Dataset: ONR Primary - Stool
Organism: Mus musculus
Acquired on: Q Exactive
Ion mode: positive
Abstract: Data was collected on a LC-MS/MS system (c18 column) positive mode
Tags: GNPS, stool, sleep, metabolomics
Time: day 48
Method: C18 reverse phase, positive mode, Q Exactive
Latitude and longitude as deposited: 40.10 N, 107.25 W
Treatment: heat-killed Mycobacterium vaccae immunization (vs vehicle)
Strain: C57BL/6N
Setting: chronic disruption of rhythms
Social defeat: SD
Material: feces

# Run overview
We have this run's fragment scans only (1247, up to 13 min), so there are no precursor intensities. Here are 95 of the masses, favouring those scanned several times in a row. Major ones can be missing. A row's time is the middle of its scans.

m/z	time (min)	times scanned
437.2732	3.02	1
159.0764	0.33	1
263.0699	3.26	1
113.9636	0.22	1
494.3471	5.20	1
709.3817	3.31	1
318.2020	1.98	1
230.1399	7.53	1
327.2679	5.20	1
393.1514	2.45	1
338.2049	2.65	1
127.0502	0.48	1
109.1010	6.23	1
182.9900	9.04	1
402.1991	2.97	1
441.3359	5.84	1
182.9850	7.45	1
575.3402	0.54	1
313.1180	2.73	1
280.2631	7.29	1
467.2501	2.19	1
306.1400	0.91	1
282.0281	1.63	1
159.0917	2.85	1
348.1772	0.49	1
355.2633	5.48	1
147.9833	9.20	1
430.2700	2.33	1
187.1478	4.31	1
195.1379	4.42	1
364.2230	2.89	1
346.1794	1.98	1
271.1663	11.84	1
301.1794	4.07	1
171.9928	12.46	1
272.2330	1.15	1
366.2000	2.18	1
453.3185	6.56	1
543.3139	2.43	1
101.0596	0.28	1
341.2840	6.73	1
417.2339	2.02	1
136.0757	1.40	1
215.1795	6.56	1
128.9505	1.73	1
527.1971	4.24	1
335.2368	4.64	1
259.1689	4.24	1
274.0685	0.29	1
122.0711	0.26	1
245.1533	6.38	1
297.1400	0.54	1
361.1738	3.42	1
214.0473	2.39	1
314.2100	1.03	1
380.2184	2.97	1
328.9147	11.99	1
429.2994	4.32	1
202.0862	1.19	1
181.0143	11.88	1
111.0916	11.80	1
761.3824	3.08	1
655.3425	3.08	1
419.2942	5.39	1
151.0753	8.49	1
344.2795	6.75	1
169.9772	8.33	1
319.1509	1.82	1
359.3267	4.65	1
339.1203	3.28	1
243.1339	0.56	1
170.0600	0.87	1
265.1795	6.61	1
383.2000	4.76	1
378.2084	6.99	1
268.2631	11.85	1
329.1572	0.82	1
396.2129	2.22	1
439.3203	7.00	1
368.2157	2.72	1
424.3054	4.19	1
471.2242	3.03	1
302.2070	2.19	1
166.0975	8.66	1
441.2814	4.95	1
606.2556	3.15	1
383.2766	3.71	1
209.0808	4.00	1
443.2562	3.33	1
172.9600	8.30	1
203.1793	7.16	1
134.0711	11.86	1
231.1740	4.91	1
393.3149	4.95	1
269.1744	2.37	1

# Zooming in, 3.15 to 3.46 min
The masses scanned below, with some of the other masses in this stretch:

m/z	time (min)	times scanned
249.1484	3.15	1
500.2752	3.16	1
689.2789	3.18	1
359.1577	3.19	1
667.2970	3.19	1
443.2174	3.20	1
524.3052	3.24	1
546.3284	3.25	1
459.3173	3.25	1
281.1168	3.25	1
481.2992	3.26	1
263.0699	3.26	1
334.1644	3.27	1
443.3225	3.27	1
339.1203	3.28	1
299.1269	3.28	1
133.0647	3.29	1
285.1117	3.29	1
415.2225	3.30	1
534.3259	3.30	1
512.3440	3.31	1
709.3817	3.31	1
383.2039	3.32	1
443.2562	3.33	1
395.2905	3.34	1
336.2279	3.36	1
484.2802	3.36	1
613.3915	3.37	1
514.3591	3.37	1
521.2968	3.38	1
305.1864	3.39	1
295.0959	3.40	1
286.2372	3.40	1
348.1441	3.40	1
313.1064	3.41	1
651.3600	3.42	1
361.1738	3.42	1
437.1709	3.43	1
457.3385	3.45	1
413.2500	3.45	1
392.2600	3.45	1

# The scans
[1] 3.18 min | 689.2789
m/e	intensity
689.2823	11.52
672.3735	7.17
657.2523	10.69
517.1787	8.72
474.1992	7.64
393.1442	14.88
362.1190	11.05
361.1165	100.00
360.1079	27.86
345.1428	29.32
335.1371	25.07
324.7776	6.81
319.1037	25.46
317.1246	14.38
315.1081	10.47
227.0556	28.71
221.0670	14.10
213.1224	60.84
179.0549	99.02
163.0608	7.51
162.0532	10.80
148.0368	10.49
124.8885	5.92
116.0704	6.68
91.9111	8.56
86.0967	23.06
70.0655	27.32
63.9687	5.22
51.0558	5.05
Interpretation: Ion formula probably C34H42N4NaO10+. Estimated probability 0.59.
Fragment ions:
- 689.2823: C34H42N4NaO10+ (precursor)
- 657.2523: C33H38N4NaO9+ (loss of CH4O)
- 517.1787: C23H30N2NaO10+ (loss of C11H12N2)
- 474.1992: C25H29N3NaO5+
- 393.1442: C22H21N2O5+
- 361.1165: C19H18N2NaO4+
- 360.1079: C18H18NO7+
- 345.1428: C16H22N2NaO5+
- 335.1371: C18H20N2NaO3+
- 319.1037: C14H15N4O5+
- 317.1246: C15H17N4O4+
- 221.0670: C9H9N4O3+
- 162.0532: C7H9NNaO2+
- 148.0368: C6H7NNaO2+
- 116.0704: C5H10NO2+
- 86.0967: C5H12N+
- 70.0655: C4H8N+
Candidates for C34H42N4O10 [M+Na]+, with the chance of each:
- COC(=O)C1C(=O)c2c([nH]c(CC3NC(=O)C(C)=C3CCO)c2C)C1c1[nH]c(CC2NC(=O)C(C(O)CO)=C2C)c(C)c1CCC(=O)O (in silico): 0.14
- not listed: 0.86

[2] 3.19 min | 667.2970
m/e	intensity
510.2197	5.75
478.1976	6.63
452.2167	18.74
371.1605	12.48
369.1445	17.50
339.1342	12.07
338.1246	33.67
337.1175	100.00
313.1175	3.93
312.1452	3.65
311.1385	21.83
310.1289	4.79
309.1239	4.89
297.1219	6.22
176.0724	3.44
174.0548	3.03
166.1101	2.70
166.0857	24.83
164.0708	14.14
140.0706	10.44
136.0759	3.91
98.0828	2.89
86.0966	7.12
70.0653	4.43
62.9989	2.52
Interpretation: Ion formula probably C34H43N4O10+. Estimated probability 0.72.
Fragment ions:
- 478.1976: C26H28N3O6+ (loss of C8H15NO4)
- 452.2167: C25H30N3O5+
- 371.1605: C20H23N2O5+
- 369.1445: C20H21N2O5+
- 339.1342: C19H19N2O4+
- 338.1246: C16H20NO7+
- 337.1175: C19H17N2O4+
- 311.1385: C18H19N2O3+
- 310.1289: C15H20NO6+
- 309.1239: C18H17N2O3+
- 166.0857: C9H12NO2+
- 164.0708: C9H10NO2+
- 140.0706: C7H10NO2+
- 86.0966: C5H12N+
- 70.0653: C4H8N+

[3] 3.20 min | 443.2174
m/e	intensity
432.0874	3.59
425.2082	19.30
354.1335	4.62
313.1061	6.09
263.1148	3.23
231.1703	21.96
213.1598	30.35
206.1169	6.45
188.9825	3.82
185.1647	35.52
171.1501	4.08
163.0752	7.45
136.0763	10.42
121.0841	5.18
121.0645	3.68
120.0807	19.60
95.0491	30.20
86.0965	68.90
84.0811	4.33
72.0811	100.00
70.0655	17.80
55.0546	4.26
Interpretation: Ion formula probably C24H31N2O6+. Estimated probability 0.66.
Fragment ions:
- 425.2082: C24H29N2O5+ (loss of H2O)
- 354.1335: C20H20NO5+ (loss of C4H11NO)
- 313.1061: C18H17O5+ (loss of C6H14N2O)
- 231.1703: C11H23N2O3+
- 213.1598: C11H21N2O2+
- 206.1169: C12H16NO2+
- 185.1647: C10H21N2O+
- 171.1501: C9H19N2O+
- 163.0752: C10H11O2+
- 136.0763: C8H10NO+
- 120.0807: C8H10N+
- 95.0491: C6H7O+
- 86.0965: C5H12N+
- 84.0811: C5H10N+
- 72.0811: C4H10N+
- 70.0655: C4H8N+
- 55.0546: C4H7+

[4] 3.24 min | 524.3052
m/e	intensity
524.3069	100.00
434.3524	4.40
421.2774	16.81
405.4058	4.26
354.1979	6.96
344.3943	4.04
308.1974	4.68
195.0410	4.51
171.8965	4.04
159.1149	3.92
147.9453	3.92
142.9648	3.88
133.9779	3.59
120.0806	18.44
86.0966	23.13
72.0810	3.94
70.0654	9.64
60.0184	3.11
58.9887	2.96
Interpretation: Low-mass fragments fit 120.0806 C8H10N+, 86.0966 C5H12N+, 72.0810 C4H10N+, 70.0654 C4H8N+.

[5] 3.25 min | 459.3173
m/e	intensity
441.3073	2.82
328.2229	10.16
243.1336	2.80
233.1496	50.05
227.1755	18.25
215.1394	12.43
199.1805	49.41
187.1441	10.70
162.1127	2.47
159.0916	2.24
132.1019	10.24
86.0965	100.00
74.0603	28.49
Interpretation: Ion C22H43N4O6+, likely [M+H]+ of C22H42N4O6; structure open. Estimated probability 0.99. Class: Polypeptides.
Fragment ions:
- 328.2229: C16H30N3O4+ (loss of C6H13NO2)
- 233.1496: C10H21N2O4+
- 227.1755: C12H23N2O2+
- 215.1394: C10H19N2O3+
- 199.1805: C11H23N2O+
- 187.1441: C9H19N2O2+
- 132.1019: C6H14NO2+
- 86.0965: C5H12N+
- 74.0603: C3H8NO+

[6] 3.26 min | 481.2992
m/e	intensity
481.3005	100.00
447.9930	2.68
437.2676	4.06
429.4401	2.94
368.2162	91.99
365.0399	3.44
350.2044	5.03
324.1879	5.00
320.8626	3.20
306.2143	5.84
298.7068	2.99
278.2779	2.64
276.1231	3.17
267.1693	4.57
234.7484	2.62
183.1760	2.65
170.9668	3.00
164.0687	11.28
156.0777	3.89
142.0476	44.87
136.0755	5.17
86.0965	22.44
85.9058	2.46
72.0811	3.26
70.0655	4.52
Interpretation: Comes out with scan 5, and the two masses fit one molecule, C22H42N4O6, as [M+H]+ there and [M+Na]+ here. So this ion is probably C22H42N4NaO6+.
Fragment ions:
- 481.3005: C22H42N4NaO6+ (precursor)
- 368.2162: C16H31N3NaO5+ (loss of C6H11NO)
- 350.2044: C16H29N3NaO4+ (loss of C6H13NO2)
- 306.2143: C15H29N3NaO2+ (loss of C7H13NO4)
- 164.0687: C7H11NNaO2+
- 142.0476: C4H9NNaO3+
- 136.0755: C8H10NO+
- 86.0965: C5H12N+
- 70.0655: C4H8N+

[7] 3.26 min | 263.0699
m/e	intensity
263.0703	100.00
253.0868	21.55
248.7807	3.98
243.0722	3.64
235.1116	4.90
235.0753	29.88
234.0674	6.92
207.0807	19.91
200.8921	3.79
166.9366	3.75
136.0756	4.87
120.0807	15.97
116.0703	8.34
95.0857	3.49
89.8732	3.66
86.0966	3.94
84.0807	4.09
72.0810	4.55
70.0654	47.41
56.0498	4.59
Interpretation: Precursor loses CO to 235.0753. Low-mass fragments fit 136.0756 C8H10NO+, 120.0807 C8H10N+, 116.0703 C5H10NO2+, 95.0857 C7H11+, 86.0966 C5H12N+, 84.0807 C5H10N+, 72.0810 C4H10N+, 70.0654 C4H8N+, 56.0498 C3H6N+.

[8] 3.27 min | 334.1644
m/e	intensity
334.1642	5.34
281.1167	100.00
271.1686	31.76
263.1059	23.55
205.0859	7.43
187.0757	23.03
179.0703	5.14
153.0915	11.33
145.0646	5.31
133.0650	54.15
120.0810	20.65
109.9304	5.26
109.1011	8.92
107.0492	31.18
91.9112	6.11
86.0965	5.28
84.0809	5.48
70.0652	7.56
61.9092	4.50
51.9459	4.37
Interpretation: Composition C18H24NO5+; not identified further. Estimated probability 0.99.
Fragment ions:
- 334.1642: C18H24NO5+ (precursor)
- 281.1167: C18H17O3+ (loss of 2 H2O + NH3)
- 263.1059: C18H15O2+
- 205.0859: C12H13O3+ (loss of C6H11NO2)
- 187.0757: C12H11O2+ (loss of C6H13NO3)
- 179.0703: C10H11O3+ (loss of C8H13NO2)
- 153.0915: C9H13O2+ (loss of C9H11NO3)
- 145.0646: C10H9O+ (loss of C8H15NO4)
- 133.0650: C9H9O+
- 109.1011: C8H13+
- 107.0492: C7H7O+

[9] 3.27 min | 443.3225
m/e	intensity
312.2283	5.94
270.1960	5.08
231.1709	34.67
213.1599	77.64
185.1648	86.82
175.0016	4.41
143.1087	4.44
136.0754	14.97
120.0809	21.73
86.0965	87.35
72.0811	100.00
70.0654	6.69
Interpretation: Ion C22H43N4O5+, likely [M+H]+ of C22H42N4O5; structure open. Estimated probability 0.98. Class: Polypeptides.
Fragment ions:
- 312.2283: C16H30N3O3+ (loss of C6H13NO2)
- 231.1709: C11H23N2O3+
- 213.1599: C11H21N2O2+
- 185.1648: C10H21N2O+
- 136.0754: C8H10NO+
- 120.0809: C8H10N+
- 86.0965: C5H12N+
- 72.0811: C4H10N+
- 70.0654: C4H8N+
Candidates for C22H42N4O5 [M+H]+, with the chance of each:
- CC(C)CC(NC(=O)C(NC(=O)C(CC(C)C)NC(=O)C(N)C(C)C)C(C)C)C(=O)O: 0.11
- not listed: 0.89

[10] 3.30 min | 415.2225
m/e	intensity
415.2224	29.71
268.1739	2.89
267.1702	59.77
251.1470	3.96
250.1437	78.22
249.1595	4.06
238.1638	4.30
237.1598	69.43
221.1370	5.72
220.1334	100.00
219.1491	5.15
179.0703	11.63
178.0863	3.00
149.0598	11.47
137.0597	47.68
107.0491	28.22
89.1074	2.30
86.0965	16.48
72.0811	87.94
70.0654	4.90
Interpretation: Ion C23H31N2O5+, likely [M+H]+ of C23H30N2O5; structure open. Estimated probability 1.00. Class: Phenols.
Fragment ions:
- 415.2224: C23H31N2O5+ (precursor)
- 267.1702: C14H23N2O3+ (loss of C9H8O2)
- 250.1437: C14H20NO3+ (loss of C9H11NO2)
- 249.1595: C14H21N2O2+ (loss of C9H10O3)
- 237.1598: C13H21N2O2+ (loss of C10H10O3)
- 220.1334: C13H18NO2+ (loss of C10H13NO3)
- 219.1491: C13H19N2O+ (loss of C10H12O4)
- 179.0703: C10H11O3+
- 149.0598: C9H9O2+
- 137.0597: C8H9O2+
- 107.0491: C7H7O+
- 86.0965: C5H12N+
- 72.0811: C4H10N+
- 70.0654: C4H8N+
Candidates for C23H30N2O5 [M+H]+, with the chance of each:
- COc1cc(CCC(=O)NCCCCNC(=O)CCc2ccc(O)cc2)ccc1O (in silico): 0.21
- not listed: 0.79

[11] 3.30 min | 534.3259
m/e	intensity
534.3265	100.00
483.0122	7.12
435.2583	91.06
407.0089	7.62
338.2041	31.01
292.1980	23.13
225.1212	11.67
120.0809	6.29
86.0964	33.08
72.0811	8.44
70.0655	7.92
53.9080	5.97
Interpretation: Ion C25H45N5NaO6+, likely [M+Na]+ of C25H45N5O6; structure open. Estimated probability 0.95. Class: Polypeptides.
Fragment ions:
- 534.3265: C25H45N5NaO6+ (precursor)
- 435.2583: C20H36N4NaO5+ (loss of C5H9NO)
- 292.1980: C11H26N5O4+
- 225.1212: C9H18N2NaO3+
- 120.0809: C8H10N+
- 86.0964: C5H12N+
- 72.0811: C4H10N+
- 70.0655: C4H8N+

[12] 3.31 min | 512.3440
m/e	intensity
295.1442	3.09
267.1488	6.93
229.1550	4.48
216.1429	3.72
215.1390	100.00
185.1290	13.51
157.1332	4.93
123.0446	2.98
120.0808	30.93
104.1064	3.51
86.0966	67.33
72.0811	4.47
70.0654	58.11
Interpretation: Appears at about the same time as scan 11, and the two masses fit one molecule, C25H45N5O6, as [M+Na]+ there and [M+H]+ here. That would make the ion C25H46N5O6+.
Fragment ions:
- 267.1488: C17H19N2O+
- 229.1550: C11H21N2O3+
- 215.1390: C10H19N2O3+
- 185.1290: C9H17N2O2+
- 157.1332: C8H17N2O+
- 120.0808: C8H10N+
- 86.0966: C5H12N+
- 72.0811: C4H10N+
- 70.0654: C4H8N+

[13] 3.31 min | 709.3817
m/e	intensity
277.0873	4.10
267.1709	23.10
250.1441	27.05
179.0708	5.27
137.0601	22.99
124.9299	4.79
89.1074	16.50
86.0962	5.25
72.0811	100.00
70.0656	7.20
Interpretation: Low-mass fragments fit 137.0601 C8H9O2+, 89.1074 C4H13N2+, 86.0962 C5H12N+, 72.0811 C4H10N+, 70.0656 C4H8N+. Formula candidates: C41H54N2NaO7+ 0.20.

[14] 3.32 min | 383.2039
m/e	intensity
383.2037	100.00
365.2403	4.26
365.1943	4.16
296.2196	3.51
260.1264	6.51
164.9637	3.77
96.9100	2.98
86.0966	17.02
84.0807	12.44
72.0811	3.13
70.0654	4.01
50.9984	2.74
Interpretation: Precursor loses H2O to 365.1943. Low-mass fragments fit 86.0966 C5H12N+, 84.0807 C5H10N+, 72.0811 C4H10N+, 70.0654 C4H8N+.

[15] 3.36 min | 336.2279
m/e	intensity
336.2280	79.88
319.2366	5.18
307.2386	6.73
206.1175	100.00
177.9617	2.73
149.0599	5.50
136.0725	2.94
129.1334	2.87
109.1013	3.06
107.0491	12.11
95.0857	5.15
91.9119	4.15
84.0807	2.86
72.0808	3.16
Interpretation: Ion C18H30N3O3+, likely [M+H]+ of C18H29N3O3; structure open. Estimated probability 0.94. Class: Phenols.
Fragment ions:
- 336.2280: C18H30N3O3+ (precursor)
- 206.1175: C12H16NO2+ (loss of C6H14N2O)
- 149.0599: C9H9O2+ (loss of C9H21N3O)
- 107.0491: C7H7O+
- 95.0857: C7H11+
Candidates for C18H29N3O3 [M+H]+, with the chance of each:
- CC(=O)NCCCCNCCCNC(=O)CCc1ccc(O)cc1 (in silico): 0.22
- not listed: 0.78

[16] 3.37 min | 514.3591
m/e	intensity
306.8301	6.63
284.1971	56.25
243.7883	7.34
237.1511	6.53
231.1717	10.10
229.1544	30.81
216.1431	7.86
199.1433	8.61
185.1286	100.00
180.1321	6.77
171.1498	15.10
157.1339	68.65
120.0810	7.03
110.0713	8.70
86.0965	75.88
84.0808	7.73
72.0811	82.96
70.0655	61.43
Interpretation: Ion C25H48N5O6+, likely [M+H]+ of C25H47N5O6; structure open. Estimated probability 0.97.
Fragment ions:
- 284.1971: C14H26N3O3+
- 229.1544: C11H21N2O3+
- 199.1433: C10H19N2O2+
- 185.1286: C9H17N2O2+
- 171.1498: C9H19N2O+
- 157.1339: C8H17N2O+
- 120.0810: C8H10N+
- 110.0713: C5H8N3+
- 86.0965: C5H12N+
- 84.0808: C5H10N+
- 72.0811: C4H10N+
- 70.0655: C4H8N+

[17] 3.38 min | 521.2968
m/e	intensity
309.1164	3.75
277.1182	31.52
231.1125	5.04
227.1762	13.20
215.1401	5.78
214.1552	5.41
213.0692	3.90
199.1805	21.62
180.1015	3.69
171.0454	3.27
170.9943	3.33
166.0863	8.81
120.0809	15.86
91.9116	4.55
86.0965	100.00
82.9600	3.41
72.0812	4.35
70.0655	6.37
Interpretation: Ion C26H41N4O7+, likely [M+H]+ of C26H40N4O7; structure open. Estimated probability 0.97.
Fragment ions:
- 277.1182: C14H17N2O4+
- 231.1125: C13H15N2O2+
- 227.1762: C12H23N2O2+
- 215.1401: C10H19N2O3+
- 214.1552: C10H20N3O2+
- 199.1805: C11H23N2O+
- 166.0863: C9H12NO2+
- 120.0809: C8H10N+
- 86.0965: C5H12N+
- 72.0812: C4H10N+
- 70.0655: C4H8N+
Candidates for C26H40N4O7 [M+H]+, with the chance of each:
- CCC(C)C(N)C(=O)NC(C(=O)NC(CCC(=O)O)C(=O)NC(Cc1ccccc1)C(=O)O)C(C)CC (in silico): 0.11
- CCC(C)C(N)C(=O)NC(CC(C)C)C(=O)NC(CCC(=O)O)C(=O)NC(Cc1ccccc1)C(=O)O (in silico): 0.04
- CCC(C)C(NC(=O)C(N)CC(C)C)C(=O)NC(CCC(=O)O)C(=O)NC(Cc1ccccc1)C(=O)O (in silico): 0.04
- not listed: 0.81

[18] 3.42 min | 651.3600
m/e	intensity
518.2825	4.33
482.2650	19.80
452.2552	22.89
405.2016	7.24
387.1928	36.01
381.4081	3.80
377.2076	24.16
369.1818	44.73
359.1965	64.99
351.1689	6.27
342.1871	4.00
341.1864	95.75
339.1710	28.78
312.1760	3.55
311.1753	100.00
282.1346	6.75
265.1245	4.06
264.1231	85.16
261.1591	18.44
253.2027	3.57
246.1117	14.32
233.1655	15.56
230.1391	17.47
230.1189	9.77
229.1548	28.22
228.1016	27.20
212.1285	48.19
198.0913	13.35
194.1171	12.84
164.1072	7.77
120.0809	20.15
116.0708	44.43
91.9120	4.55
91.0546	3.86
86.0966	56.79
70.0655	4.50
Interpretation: Ion formula probably C32H51N4O10+. Estimated probability 0.64.
Fragment ions:
- 482.2650: C29H38O6+•
- 452.2552: C28H36O5+•
- 405.2016: C21H29N2O6+
- 387.1928: C21H27N2O5+
- 377.2076: C20H29N2O5+
- 369.1818: C21H25N2O4+
- 359.1965: C20H27N2O4+
- 341.1864: C20H25N2O3+
- 339.1710: C20H23N2O3+
- 311.1753: C19H23N2O2+
- 282.1346: C14H20NO5+
- 264.1231: C14H18NO4+
- 261.1591: C15H21N2O2+
- 246.1117: C14H16NO3+
- 233.1655: C14H21N2O+
- 230.1391: C11H20NO4+
- 229.1548: C11H21N2O3+
- 228.1016: C14H14NO2+
- 212.1285: C11H18NO3+
- 198.0913: C13H12NO+
- 194.1171: C11H16NO2+
- 164.1072: C10H14NO+
- 120.0809: C8H10N+
- 116.0708: C5H10NO2+
- 86.0966: C5H12N+
- 70.0655: C4H8N+

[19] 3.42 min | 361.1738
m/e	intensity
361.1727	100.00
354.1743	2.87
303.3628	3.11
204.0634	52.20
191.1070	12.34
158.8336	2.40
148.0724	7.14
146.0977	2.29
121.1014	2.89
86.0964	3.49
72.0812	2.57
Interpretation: Ion formula probably C17H26N2NaO5+. A better scan would help confirm this. Estimated probability 0.83.
Fragment ions:
- 361.1727: C17H26N2NaO5+ (precursor)
- 204.0634: C9H11NNaO3+ (loss of C8H15NO2)
- 191.1070: C12H15O2+ (loss of C5H11N2NaO3)
- 148.0724: C7H11NNaO+
- 121.1014: C9H13+
- 86.0964: C5H12N+
- 72.0812: C4H10N+

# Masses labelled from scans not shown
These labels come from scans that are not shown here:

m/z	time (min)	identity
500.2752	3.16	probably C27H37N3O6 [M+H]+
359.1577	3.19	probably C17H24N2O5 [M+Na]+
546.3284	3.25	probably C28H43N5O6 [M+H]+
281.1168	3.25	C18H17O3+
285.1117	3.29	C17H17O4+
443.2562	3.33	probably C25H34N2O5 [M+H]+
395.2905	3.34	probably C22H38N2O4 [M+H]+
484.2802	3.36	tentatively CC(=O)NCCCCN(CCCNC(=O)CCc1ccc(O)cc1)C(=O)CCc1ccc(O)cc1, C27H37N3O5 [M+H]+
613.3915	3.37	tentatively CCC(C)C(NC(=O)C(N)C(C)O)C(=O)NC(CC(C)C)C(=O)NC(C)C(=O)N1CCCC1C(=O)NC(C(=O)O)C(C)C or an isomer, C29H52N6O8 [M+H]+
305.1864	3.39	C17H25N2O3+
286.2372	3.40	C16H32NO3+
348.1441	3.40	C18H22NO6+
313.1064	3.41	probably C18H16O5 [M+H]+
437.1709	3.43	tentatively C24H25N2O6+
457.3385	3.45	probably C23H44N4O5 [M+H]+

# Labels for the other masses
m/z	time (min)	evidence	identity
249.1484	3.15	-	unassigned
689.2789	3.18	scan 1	tentatively C34H42N4NaO10+
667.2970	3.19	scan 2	tentatively C34H43N4O10+
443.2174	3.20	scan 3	tentatively C24H31N2O6+
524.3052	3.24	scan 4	unassigned
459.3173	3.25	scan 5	probably C22H42N4O6 [M+H]+
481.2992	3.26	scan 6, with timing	probably [M+Na]+ of the molecule that gives 459.3173 (C22H42N4O6)
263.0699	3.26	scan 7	unassigned
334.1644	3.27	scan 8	C18H24NO5+
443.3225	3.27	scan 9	probably C22H42N4O5 [M+H]+
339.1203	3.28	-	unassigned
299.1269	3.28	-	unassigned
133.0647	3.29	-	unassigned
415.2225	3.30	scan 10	probably C23H30N2O5 [M+H]+
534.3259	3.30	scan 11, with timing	probably [M+Na]+ of the molecule that gives 512.3440 (C25H45N5O6)
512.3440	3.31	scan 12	probably C25H45N5O6 [M+H]+
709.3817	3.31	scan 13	unassigned
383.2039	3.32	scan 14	unassigned
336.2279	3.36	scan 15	probably C18H29N3O3 [M+H]+
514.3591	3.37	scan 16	probably C25H47N5O6 [M+H]+
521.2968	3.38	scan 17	probably C26H40N4O7 [M+H]+
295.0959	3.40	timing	probably [M+H-H2O]+ of the molecule that gives 313.1064 (C18H16O5)
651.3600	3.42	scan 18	tentatively C32H51N4O10+
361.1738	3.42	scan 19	tentatively C17H26N2NaO5+
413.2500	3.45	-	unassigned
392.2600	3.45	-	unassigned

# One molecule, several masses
- At 3.25 min, 2 masses probably come from one molecule, C22H42N4O6: 459.3173 [M+H]+ and 481.2992 [M+Na]+.
- At 3.31 min, 2 masses probably come from one molecule, C25H45N5O6: 512.3440 [M+H]+ and 534.3259 [M+Na]+.
- At 3.41 min, 2 masses probably come from one molecule, C18H16O5: 313.1064 [M+H]+ and 295.0959 [M+H-H2O]+.